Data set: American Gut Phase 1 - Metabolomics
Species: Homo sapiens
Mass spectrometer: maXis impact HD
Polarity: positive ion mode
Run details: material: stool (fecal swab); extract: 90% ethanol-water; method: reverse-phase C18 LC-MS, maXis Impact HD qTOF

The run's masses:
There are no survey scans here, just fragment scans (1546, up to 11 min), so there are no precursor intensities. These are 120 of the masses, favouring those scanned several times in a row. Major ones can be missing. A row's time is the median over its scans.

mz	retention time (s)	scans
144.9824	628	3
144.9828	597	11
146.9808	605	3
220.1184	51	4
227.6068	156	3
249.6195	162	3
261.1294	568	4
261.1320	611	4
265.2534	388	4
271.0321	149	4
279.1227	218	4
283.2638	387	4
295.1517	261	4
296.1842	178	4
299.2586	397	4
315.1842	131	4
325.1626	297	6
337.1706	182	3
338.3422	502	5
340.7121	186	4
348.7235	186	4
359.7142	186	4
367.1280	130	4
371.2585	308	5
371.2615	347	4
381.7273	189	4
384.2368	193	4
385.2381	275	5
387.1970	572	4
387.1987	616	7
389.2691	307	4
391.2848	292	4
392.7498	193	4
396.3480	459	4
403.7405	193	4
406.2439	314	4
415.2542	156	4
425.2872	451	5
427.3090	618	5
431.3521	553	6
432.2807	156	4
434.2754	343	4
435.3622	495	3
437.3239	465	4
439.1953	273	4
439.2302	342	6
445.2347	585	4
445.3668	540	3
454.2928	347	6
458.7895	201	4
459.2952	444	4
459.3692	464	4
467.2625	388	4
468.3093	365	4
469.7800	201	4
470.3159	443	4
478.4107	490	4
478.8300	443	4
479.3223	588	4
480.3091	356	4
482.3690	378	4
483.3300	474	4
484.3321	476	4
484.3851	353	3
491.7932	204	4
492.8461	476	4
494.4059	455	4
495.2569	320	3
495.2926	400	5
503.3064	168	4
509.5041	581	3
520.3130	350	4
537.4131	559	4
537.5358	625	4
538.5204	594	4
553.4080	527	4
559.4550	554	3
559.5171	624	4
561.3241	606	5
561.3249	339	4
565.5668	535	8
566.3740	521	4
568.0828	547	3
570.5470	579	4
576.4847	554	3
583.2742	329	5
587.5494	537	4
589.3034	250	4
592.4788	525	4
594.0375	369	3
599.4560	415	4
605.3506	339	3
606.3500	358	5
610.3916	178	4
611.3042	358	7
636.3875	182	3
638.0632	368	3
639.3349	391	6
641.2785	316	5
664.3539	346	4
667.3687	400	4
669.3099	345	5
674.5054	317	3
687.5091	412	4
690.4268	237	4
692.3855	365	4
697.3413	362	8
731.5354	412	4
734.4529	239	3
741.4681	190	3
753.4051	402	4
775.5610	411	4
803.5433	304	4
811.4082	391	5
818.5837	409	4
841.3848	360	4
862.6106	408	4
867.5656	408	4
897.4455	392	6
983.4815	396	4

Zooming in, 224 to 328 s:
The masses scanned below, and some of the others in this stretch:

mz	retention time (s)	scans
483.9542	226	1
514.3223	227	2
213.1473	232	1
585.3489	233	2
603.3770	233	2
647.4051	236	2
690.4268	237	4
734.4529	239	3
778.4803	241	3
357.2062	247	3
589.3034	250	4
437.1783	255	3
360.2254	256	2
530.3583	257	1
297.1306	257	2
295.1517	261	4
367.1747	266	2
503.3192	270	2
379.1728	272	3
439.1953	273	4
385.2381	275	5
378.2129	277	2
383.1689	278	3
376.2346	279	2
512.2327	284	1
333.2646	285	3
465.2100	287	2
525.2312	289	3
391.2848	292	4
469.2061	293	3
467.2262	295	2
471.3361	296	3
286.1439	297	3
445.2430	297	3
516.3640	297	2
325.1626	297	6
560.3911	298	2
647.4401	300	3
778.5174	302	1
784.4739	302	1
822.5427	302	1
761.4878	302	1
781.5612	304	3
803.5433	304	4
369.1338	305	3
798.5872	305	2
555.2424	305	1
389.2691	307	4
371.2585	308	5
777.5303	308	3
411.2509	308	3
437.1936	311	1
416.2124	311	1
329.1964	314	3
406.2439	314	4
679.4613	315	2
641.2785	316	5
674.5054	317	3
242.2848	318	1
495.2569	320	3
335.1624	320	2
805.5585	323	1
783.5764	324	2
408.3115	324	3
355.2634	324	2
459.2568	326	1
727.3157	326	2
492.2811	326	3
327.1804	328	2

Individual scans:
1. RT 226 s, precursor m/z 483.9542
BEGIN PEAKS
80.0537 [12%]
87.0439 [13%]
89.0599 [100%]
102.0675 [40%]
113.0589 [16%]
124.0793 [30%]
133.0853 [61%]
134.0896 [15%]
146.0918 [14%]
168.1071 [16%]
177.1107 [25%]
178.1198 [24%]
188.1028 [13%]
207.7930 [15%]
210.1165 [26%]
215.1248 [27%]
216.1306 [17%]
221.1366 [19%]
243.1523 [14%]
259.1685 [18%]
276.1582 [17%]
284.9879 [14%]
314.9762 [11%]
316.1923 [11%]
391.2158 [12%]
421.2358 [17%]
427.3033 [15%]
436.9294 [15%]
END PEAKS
Small ions: 146.0918 C5H12N3O2+, 89.0599 C4H9O2+, 87.0439 C4H7O2+. Commonly read as 89.0599 (polyethylene glycol unit), though other structures fit.

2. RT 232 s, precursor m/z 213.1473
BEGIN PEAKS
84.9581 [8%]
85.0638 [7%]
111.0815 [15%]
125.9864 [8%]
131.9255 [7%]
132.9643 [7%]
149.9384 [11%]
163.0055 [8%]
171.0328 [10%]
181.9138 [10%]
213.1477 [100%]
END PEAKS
Tentative composition C12H21O3+. This scan alone may not settle the call.

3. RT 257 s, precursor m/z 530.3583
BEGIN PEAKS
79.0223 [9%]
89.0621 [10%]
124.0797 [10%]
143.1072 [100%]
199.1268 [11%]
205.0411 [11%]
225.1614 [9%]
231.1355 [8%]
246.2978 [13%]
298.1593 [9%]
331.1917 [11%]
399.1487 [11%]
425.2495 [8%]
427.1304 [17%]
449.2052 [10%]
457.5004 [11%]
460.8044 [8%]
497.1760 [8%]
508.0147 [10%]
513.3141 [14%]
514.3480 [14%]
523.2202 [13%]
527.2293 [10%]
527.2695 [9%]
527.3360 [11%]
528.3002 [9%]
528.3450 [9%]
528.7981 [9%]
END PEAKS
Small ions: 143.1072 C8H15O2+.

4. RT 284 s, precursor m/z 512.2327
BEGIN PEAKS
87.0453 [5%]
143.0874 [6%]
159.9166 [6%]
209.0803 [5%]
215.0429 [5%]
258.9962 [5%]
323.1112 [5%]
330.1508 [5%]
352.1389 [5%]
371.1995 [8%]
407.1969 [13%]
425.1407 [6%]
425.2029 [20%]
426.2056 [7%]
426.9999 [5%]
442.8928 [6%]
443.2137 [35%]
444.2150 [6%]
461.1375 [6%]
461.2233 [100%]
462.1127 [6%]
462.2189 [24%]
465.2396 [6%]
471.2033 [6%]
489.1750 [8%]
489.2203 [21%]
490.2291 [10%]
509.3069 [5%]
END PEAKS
No annotation.

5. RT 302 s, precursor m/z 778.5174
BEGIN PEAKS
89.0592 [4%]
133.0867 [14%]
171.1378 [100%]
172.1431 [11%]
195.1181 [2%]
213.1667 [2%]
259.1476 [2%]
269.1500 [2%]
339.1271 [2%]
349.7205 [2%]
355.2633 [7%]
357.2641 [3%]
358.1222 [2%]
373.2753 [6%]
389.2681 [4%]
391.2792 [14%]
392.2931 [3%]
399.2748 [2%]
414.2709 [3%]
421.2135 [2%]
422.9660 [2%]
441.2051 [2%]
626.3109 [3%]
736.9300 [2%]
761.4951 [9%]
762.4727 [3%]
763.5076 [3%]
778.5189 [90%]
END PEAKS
Tentatively CCCCCCCC(=O)OCCOCCOCCOCCOCCOCCOCCOCCOCCOCCOCCOCCOCCOCCO (C36H72O16, [M+NH4]+). Confidence 0.64.
Assigned peaks: 89.0592 C4H9O2+; 171.1378 C10H19O2+; 355.2633 C24H35O2+; 389.2681 C24H37O4+; 778.5189 C36H76NO16+ (precursor)
Chance of each structure for C36H72O16 [M+NH4]+: CCCCCCCC(=O)OCCOCCOCCOCCOCCOCCOCCOCCOCCOCCOCCOCCOCCOCCO 0.64; CCCCC(CC)C(=O)OCCOCCOCCOCCOCCOCCOCCOCCOCCOCCOCCOCCOCCOCCO 0.04; other 0.32

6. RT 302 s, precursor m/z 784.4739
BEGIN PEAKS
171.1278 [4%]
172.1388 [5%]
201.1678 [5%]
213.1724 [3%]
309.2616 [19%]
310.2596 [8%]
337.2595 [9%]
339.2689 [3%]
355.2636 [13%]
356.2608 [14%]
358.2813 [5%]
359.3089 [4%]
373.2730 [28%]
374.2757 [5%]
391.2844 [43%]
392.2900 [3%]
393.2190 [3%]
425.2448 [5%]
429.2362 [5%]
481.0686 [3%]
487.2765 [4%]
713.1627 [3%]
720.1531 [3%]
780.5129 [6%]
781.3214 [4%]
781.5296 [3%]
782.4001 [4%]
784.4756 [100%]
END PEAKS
Tentative composition C36H72NaO16+. The selected precursor is its M+1 isotope peak. Confidence 0.70.

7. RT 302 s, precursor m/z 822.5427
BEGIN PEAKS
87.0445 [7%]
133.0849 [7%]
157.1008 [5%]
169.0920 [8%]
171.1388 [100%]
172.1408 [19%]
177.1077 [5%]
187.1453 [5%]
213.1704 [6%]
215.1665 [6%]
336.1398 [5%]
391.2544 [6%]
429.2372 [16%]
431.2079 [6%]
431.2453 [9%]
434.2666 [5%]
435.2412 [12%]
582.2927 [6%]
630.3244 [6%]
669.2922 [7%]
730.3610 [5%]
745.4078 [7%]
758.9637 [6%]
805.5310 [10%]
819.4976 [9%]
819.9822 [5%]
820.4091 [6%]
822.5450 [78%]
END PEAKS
Tentative composition C38H80NO17+. This scan alone may not settle the call.

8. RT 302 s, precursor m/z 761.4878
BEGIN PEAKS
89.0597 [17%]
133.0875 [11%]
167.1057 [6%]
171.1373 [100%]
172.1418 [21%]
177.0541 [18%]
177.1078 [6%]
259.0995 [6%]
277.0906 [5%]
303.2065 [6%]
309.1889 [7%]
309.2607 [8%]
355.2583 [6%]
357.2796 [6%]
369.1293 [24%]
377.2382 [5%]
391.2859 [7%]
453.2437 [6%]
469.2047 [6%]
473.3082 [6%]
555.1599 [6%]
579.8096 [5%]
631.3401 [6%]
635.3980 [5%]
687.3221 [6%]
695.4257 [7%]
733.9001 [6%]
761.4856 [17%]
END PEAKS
Appears at about the same time as scan 5, and the two masses fit one molecule, C36H72O16, as [M+NH4]+ there and [M+H]+ here. Tentatively CCCCCCCC(=O)OCCOCCOCCOCCOCCOCCOCCOCCOCCOCCOCCOCCOCCOCCO (C36H72O16, [M+H]+). Confidence 0.64. Likely class: Fatty Acyls. This scan alone may not settle the call.
Assigned peaks: 89.0597 C4H9O2+; 167.1057 C10H15O2+; 171.1373 C10H19O2+; 177.0541 C10H9O3+; 277.0906 C11H17O8+; 309.1889 C14H29O7+; 357.2796 C24H37O2+; 391.2859 C24H39O4+; 761.4856 C36H73O16+ (precursor)
Chance of each structure for C36H72O16 [M+H]+: CCCCCCCC(=O)OCCOCCOCCOCCOCCOCCOCCOCCOCCOCCOCCOCCOCCOCCO 0.64; CCCCC(CC)C(=O)OCCOCCOCCOCCOCCOCCOCCOCCOCCOCCOCCOCCOCCOCCO 0.05; other 0.31

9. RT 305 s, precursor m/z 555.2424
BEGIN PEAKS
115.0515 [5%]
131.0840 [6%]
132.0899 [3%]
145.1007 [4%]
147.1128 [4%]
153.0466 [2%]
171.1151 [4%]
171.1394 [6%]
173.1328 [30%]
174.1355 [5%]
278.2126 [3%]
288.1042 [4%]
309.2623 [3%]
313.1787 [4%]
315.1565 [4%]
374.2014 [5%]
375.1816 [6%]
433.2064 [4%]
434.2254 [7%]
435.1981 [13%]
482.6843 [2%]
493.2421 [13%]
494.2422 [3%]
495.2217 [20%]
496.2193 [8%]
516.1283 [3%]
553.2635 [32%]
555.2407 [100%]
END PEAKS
Tentative composition C25H40NaO12+. This scan alone may not settle the call. Confidence 0.74.
Assigned peaks: 145.1007 C11H13+; 173.1328 C13H17+; 313.1787 C18H26NaO3+; 315.1565 C17H24NaO4+; 433.2064 C20H33O10+ (loss of C5H7NaO2); 434.2254 C22H35NaO7+•; 493.2421 C24H38NaO9+ (loss of CH2O3); 555.2407 C25H40NaO12+ (precursor)

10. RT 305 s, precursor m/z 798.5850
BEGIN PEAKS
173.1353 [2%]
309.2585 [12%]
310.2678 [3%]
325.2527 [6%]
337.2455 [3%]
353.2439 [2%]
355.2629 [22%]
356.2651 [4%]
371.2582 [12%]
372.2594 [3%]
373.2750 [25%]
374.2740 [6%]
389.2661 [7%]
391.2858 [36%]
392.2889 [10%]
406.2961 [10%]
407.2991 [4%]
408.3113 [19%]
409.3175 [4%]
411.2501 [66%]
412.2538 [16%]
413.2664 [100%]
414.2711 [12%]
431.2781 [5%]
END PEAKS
Tentative composition C48H80NO8+. Another ion of the same compound would help confirm this. Confidence 0.84.
Assigned peaks: 309.2585 C23H33+; 325.2527 C23H33O+; 355.2629 C24H35O2+; 371.2582 C24H35O3+; 389.2661 C24H37O4+; 406.2961 C24H40NO4+; 408.3113 C24H42NO4+; 411.2501 C26H35O4+; 413.2664 C26H37O4+; 431.2781 C26H39O5+

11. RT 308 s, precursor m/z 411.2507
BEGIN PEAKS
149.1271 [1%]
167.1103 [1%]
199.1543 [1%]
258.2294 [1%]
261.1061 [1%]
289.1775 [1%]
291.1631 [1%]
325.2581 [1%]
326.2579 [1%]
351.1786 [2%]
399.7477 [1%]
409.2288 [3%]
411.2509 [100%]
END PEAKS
Tentative composition C24H36NaO4+. This scan alone may not settle the call.

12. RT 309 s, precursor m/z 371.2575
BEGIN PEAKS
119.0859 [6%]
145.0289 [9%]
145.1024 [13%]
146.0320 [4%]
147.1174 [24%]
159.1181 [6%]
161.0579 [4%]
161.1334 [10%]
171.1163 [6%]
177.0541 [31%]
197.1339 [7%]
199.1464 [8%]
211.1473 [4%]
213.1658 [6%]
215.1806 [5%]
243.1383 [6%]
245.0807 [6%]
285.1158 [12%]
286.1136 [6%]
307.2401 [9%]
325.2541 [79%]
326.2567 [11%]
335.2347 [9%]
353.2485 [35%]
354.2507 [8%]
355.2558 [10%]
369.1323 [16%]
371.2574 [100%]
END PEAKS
Composition C24H35O3+; not identified further. This scan alone may not settle the call.

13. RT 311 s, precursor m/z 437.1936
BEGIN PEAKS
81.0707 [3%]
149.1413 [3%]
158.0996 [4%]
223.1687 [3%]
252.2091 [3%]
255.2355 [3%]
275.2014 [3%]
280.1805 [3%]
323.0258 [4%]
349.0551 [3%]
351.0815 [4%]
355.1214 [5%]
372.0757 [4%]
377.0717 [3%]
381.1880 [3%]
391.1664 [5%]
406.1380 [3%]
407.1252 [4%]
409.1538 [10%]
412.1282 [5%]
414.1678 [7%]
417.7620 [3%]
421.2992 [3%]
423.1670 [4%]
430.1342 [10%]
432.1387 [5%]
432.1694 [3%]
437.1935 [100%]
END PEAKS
Tentative composition C24H30NaO6+.

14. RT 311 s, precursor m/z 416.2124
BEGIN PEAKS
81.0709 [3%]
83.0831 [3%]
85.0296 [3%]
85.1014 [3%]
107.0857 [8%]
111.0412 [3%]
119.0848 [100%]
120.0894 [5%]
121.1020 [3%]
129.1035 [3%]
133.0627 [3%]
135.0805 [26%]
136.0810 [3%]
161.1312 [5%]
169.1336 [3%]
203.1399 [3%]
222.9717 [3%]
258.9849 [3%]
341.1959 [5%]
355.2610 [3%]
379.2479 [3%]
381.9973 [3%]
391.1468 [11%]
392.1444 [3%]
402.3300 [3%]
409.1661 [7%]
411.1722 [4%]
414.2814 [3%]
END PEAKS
Small ions: 135.0805 C9H11O+, 119.0848 C9H11+, 107.0857 C8H11+.

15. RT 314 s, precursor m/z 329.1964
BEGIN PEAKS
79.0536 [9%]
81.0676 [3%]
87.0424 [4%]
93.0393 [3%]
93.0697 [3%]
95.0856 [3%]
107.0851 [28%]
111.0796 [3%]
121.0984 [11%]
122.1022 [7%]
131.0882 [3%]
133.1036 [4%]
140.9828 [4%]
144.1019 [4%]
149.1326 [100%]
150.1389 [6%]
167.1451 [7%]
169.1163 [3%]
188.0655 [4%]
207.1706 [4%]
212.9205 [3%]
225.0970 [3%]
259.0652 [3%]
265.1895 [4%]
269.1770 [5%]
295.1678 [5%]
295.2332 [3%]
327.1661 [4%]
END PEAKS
Composition C17H29O6+; not identified further. This scan alone may not settle the call. Confidence 0.91.
Assigned peaks: 79.0536 C6H7+; 107.0851 C8H11+; 149.1326 C11H17+ (loss of C6H12O6)

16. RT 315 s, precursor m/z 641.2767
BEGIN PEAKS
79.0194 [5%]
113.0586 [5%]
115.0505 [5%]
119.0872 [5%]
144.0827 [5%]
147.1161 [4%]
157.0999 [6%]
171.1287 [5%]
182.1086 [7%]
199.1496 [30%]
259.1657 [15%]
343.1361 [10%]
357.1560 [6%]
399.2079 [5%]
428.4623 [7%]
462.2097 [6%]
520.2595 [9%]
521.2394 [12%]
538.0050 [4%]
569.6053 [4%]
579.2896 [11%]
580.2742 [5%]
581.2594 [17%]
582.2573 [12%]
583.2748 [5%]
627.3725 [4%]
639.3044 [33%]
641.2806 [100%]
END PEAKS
Tentative composition C29H46NaO14+. This scan alone may not settle the call.

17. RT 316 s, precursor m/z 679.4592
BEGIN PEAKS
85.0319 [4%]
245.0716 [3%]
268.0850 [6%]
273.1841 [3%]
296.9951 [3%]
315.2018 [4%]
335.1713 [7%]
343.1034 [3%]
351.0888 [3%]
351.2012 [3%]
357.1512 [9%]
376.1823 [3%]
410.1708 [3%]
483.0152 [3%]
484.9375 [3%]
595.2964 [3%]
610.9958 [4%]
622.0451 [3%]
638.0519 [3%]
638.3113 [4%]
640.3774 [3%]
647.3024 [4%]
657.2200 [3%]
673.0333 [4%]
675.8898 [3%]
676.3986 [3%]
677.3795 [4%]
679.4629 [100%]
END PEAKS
Tentative composition C33H68NaO12+. Another ion of the same compound would help confirm this.

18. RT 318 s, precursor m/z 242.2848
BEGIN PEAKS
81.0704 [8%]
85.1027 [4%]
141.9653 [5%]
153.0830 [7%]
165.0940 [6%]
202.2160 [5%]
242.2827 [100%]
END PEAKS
Tentative composition C16H36N+.

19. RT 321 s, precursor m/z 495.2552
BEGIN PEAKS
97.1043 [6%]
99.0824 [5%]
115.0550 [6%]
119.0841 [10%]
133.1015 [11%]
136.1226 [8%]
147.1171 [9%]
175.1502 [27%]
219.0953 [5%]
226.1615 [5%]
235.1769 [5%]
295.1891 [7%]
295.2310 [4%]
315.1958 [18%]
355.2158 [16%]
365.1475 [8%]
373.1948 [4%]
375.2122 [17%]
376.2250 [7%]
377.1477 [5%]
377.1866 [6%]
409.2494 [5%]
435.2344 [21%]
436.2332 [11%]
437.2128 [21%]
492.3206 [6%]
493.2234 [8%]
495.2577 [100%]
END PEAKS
Tentative composition C24H40NaO9+. This scan alone may not settle the call.

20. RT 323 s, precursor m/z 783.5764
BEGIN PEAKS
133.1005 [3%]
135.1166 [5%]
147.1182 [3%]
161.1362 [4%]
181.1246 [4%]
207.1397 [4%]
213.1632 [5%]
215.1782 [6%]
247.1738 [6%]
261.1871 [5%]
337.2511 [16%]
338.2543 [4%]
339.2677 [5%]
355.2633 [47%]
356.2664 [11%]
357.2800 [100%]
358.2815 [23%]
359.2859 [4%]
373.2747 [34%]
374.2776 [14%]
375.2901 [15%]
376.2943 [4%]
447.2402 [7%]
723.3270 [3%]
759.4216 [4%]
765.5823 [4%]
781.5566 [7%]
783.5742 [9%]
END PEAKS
Tentatively CC(CCC(=O)O)C1CCC2C3C(O)CC4CC(OC(=O)CCC(C)C5CCC6C7C(O)CC8CC(O)CCC8(C)C7CC(O)C56C)CCC4(C)C3CCC12C or a related isomer (C48H78O8, [M+H]+). Confidence 0.51.
Assigned peaks: 135.1166 C10H15+; 213.1632 C16H21+; 215.1782 C16H23+; 337.2511 C24H33O+; 339.2677 C24H35O+; 355.2633 C24H35O2+; 357.2800 C24H37O2+; 373.2747 C24H37O3+; 375.2901 C24H39O3+; 783.5742 C48H79O8+ (precursor)
Chance of each structure for C48H78O8 [M+H]+: CC(CCC(=O)O)C1CCC2C3C(O)CC4CC(OC(=O)CCC(C)C5CCC6C7C(O)CC8CC(O)CCC8(C)C7CC(O)C56C)CCC4(C)C3CCC12C 0.38; CC(CCC(=O)OC1CCC2(C)C(C1)CC(O)C1C2CC(O)C2(C)C(C(C)CCC(=O)O)CCC12)C1CCC2C3CCC4CC(O)CCC4(C)C3CC(O)C12C 0.10; CC(CCC(=O)OC1CCC2(C)C(C1)CC(O)C1C2CC(O)C2(C)C(C(C)CCC(=O)O)CCC12)C1CCC2C3C(O)CC4CC(O)CCC4(C)C3CCC12C 0.07; other 0.45

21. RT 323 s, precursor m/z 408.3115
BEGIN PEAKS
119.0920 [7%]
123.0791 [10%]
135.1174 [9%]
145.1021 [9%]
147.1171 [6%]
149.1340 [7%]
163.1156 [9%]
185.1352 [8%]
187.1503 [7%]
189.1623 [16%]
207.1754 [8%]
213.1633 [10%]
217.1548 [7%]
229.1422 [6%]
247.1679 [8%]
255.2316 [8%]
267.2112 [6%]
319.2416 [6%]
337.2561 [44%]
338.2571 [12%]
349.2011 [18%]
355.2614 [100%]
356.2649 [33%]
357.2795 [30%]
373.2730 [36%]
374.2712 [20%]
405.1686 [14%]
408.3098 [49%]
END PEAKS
C24H42NO4+; most likely C24H38O4 as [M+NH4]+. No structure assigned.

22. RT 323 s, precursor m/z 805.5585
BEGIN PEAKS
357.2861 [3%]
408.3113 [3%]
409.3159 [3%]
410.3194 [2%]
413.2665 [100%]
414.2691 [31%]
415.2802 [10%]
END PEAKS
Comes out with scan 20, and the two masses fit one molecule, C48H78O8, as [M+H]+ there and [M+Na]+ here. The ion is then C48H78NaO8+.
Assigned peaks: 415.2802 C24H40NaO4+

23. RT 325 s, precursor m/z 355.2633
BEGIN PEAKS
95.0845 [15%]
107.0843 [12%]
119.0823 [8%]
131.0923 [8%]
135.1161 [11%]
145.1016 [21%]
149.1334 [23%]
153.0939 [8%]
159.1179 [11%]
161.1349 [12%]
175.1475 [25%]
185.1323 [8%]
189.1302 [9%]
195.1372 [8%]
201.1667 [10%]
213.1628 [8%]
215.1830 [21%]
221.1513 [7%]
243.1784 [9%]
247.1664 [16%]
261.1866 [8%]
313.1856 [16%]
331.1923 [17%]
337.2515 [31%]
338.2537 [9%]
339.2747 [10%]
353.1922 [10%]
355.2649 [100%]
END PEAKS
Elutes with scan 21, and together they fit one molecule, C24H38O4, as [M+NH4]+ there and [M+H-2H2O]+ here. The ion is then C24H35O2+.

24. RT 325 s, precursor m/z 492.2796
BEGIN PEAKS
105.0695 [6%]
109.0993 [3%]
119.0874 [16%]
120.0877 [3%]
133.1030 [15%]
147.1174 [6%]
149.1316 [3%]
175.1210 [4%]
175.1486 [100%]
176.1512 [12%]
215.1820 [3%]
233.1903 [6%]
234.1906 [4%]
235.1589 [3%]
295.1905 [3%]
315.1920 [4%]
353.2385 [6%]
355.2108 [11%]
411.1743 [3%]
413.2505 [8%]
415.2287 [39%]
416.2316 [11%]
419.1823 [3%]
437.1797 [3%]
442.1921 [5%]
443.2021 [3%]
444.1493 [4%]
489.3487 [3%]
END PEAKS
C23H42NO10+; most likely C23H38O10 as [M+NH4]+. No structure assigned. This scan alone may not settle the call. Confidence 0.87.
Assigned peaks: 105.0695 C8H9+; 147.1174 C11H15+; 175.1486 C13H19+; 233.1903 C16H25O+; 355.2108 C19H31O6+ (loss of C4H11NO4); 413.2505 C22H37O7+ (loss of CH5NO3)

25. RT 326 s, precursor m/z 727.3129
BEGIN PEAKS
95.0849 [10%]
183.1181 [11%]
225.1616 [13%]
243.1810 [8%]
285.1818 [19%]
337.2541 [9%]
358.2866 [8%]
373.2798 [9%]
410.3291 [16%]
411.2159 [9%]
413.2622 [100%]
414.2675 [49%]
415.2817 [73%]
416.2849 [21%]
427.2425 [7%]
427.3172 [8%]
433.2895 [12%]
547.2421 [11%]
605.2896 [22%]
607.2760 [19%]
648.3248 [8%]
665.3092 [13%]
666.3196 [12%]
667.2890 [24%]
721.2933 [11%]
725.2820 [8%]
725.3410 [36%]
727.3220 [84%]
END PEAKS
Losses from the precursor: C2H4O2 to 667.2890. Small ions: 95.0849 C7H11+.

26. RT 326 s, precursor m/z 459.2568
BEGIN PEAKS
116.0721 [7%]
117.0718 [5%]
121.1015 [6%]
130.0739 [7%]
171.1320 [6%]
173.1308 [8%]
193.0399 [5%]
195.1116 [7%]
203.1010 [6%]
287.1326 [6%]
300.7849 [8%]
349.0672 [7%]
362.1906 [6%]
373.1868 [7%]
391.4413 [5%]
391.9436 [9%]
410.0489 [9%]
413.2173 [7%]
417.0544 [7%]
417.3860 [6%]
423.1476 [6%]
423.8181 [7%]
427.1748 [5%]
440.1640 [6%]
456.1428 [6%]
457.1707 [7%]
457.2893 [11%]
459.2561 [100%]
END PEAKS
Composition C21H40NaO9+; not identified further. Another ion of the same compound would help confirm this.

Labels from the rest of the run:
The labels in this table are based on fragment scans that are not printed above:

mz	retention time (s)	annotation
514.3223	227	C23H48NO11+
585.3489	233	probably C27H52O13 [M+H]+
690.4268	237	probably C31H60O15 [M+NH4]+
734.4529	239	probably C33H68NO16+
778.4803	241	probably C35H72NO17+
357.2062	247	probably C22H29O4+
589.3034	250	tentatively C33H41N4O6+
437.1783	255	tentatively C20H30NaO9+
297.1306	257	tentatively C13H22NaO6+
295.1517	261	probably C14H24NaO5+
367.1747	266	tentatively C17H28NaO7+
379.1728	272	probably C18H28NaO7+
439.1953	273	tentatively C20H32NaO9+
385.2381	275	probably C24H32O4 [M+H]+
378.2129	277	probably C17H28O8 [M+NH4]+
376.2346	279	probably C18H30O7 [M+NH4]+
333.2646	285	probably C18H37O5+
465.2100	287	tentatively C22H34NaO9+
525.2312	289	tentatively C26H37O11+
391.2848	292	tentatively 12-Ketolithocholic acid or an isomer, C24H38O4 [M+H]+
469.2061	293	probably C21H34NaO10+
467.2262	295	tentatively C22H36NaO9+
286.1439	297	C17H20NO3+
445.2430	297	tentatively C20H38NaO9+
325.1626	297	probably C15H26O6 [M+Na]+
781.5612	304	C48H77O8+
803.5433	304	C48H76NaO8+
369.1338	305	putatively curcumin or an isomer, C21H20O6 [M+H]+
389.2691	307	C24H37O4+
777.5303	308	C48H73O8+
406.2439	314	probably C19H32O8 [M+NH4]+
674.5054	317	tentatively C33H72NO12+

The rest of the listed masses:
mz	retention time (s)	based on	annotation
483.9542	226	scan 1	unassigned
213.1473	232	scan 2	tentatively C12H21O3+
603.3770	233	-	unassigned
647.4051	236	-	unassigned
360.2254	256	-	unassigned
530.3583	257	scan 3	unassigned
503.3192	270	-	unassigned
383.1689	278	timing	probably [M+Na]+ of the molecule that gives 378.2129 (C17H28O8)
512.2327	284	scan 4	unassigned
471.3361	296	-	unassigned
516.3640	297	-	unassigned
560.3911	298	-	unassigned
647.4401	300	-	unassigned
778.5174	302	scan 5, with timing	probably [M+NH4]+ of the molecule that gives 761.4878 (C36H72O16), usually a lab contaminant
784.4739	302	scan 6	perhaps an isotope peak of C36H72NaO16+
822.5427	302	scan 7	tentatively C38H80NO17+
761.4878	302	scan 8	tentatively CCCCCCCC(=O)OCCOCCOCCOCCOCCOCCOCCOCCOCCOCCOCCOCCOCCOCCO, C36H72O16 [M+H]+, usually a lab contaminant
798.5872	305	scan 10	tentatively C48H80NO8+
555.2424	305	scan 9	tentatively C25H40NaO12+
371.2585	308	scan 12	probably C24H35O3+
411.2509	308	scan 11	tentatively C24H36NaO4+
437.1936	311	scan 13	tentatively C24H30NaO6+
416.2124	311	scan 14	unassigned
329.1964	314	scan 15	probably C17H29O6+
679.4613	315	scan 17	tentatively C33H68NaO12+
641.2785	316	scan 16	tentatively C29H46NaO14+
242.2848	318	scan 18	tentatively C16H36N+
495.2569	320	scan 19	tentatively C24H40NaO9+
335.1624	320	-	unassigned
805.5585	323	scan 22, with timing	probably [M+Na]+ of the molecule that gives 783.5764 (C48H78O8)
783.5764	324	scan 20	tentatively CC(CCC(=O)O)C1CCC2C3C(O)CC4CC(OC(=O)CCC(C)C5CCC6C7C(O)CC8CC(O)CCC8(C)C7CC(O)C56C)CCC4(C)C3CCC12C or an isomer, C48H78O8 [M+H]+
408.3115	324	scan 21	probably C24H38O4 [M+NH4]+
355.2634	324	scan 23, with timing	probably [M+H-2H2O]+ of the molecule that gives 408.3115 (C24H38O4)
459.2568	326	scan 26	probably C21H40NaO9+
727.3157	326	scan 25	unassigned
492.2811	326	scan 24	probably C23H38O10 [M+NH4]+
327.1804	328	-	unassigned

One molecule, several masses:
- At 277 s, 2 masses probably come from one molecule, C17H28O8: 378.2129 [M+NH4]+ and 383.1689 [M+Na]+.
- At 302 s, 2 masses probably come from one molecule, tentatively CCCCCCCC(=O)OCCOCCOCCOCCOCCOCCOCCOCCOCCOCCOCCOCCOCCOCCO (C36H72O16), usually a lab contaminant: 761.4878 [M+H]+ and 778.5174 [M+NH4]+.
- At 324 s, 2 masses probably come from one molecule, tentatively CC(CCC(=O)O)C1CCC2C3C(O)CC4CC(OC(=O)CCC(C)C5CCC6C7C(O)CC8CC(O)CCC8(C)C7CC(O)C56C)CCC4(C)C3CCC12C or an isomer (C48H78O8): 783.5764 [M+H]+ and 805.5585 [M+Na]+.
- At 324 s, 2 masses probably come from one molecule, C24H38O4: 408.3115 [M+NH4]+ and 355.2634 [M+H-2H2O]+.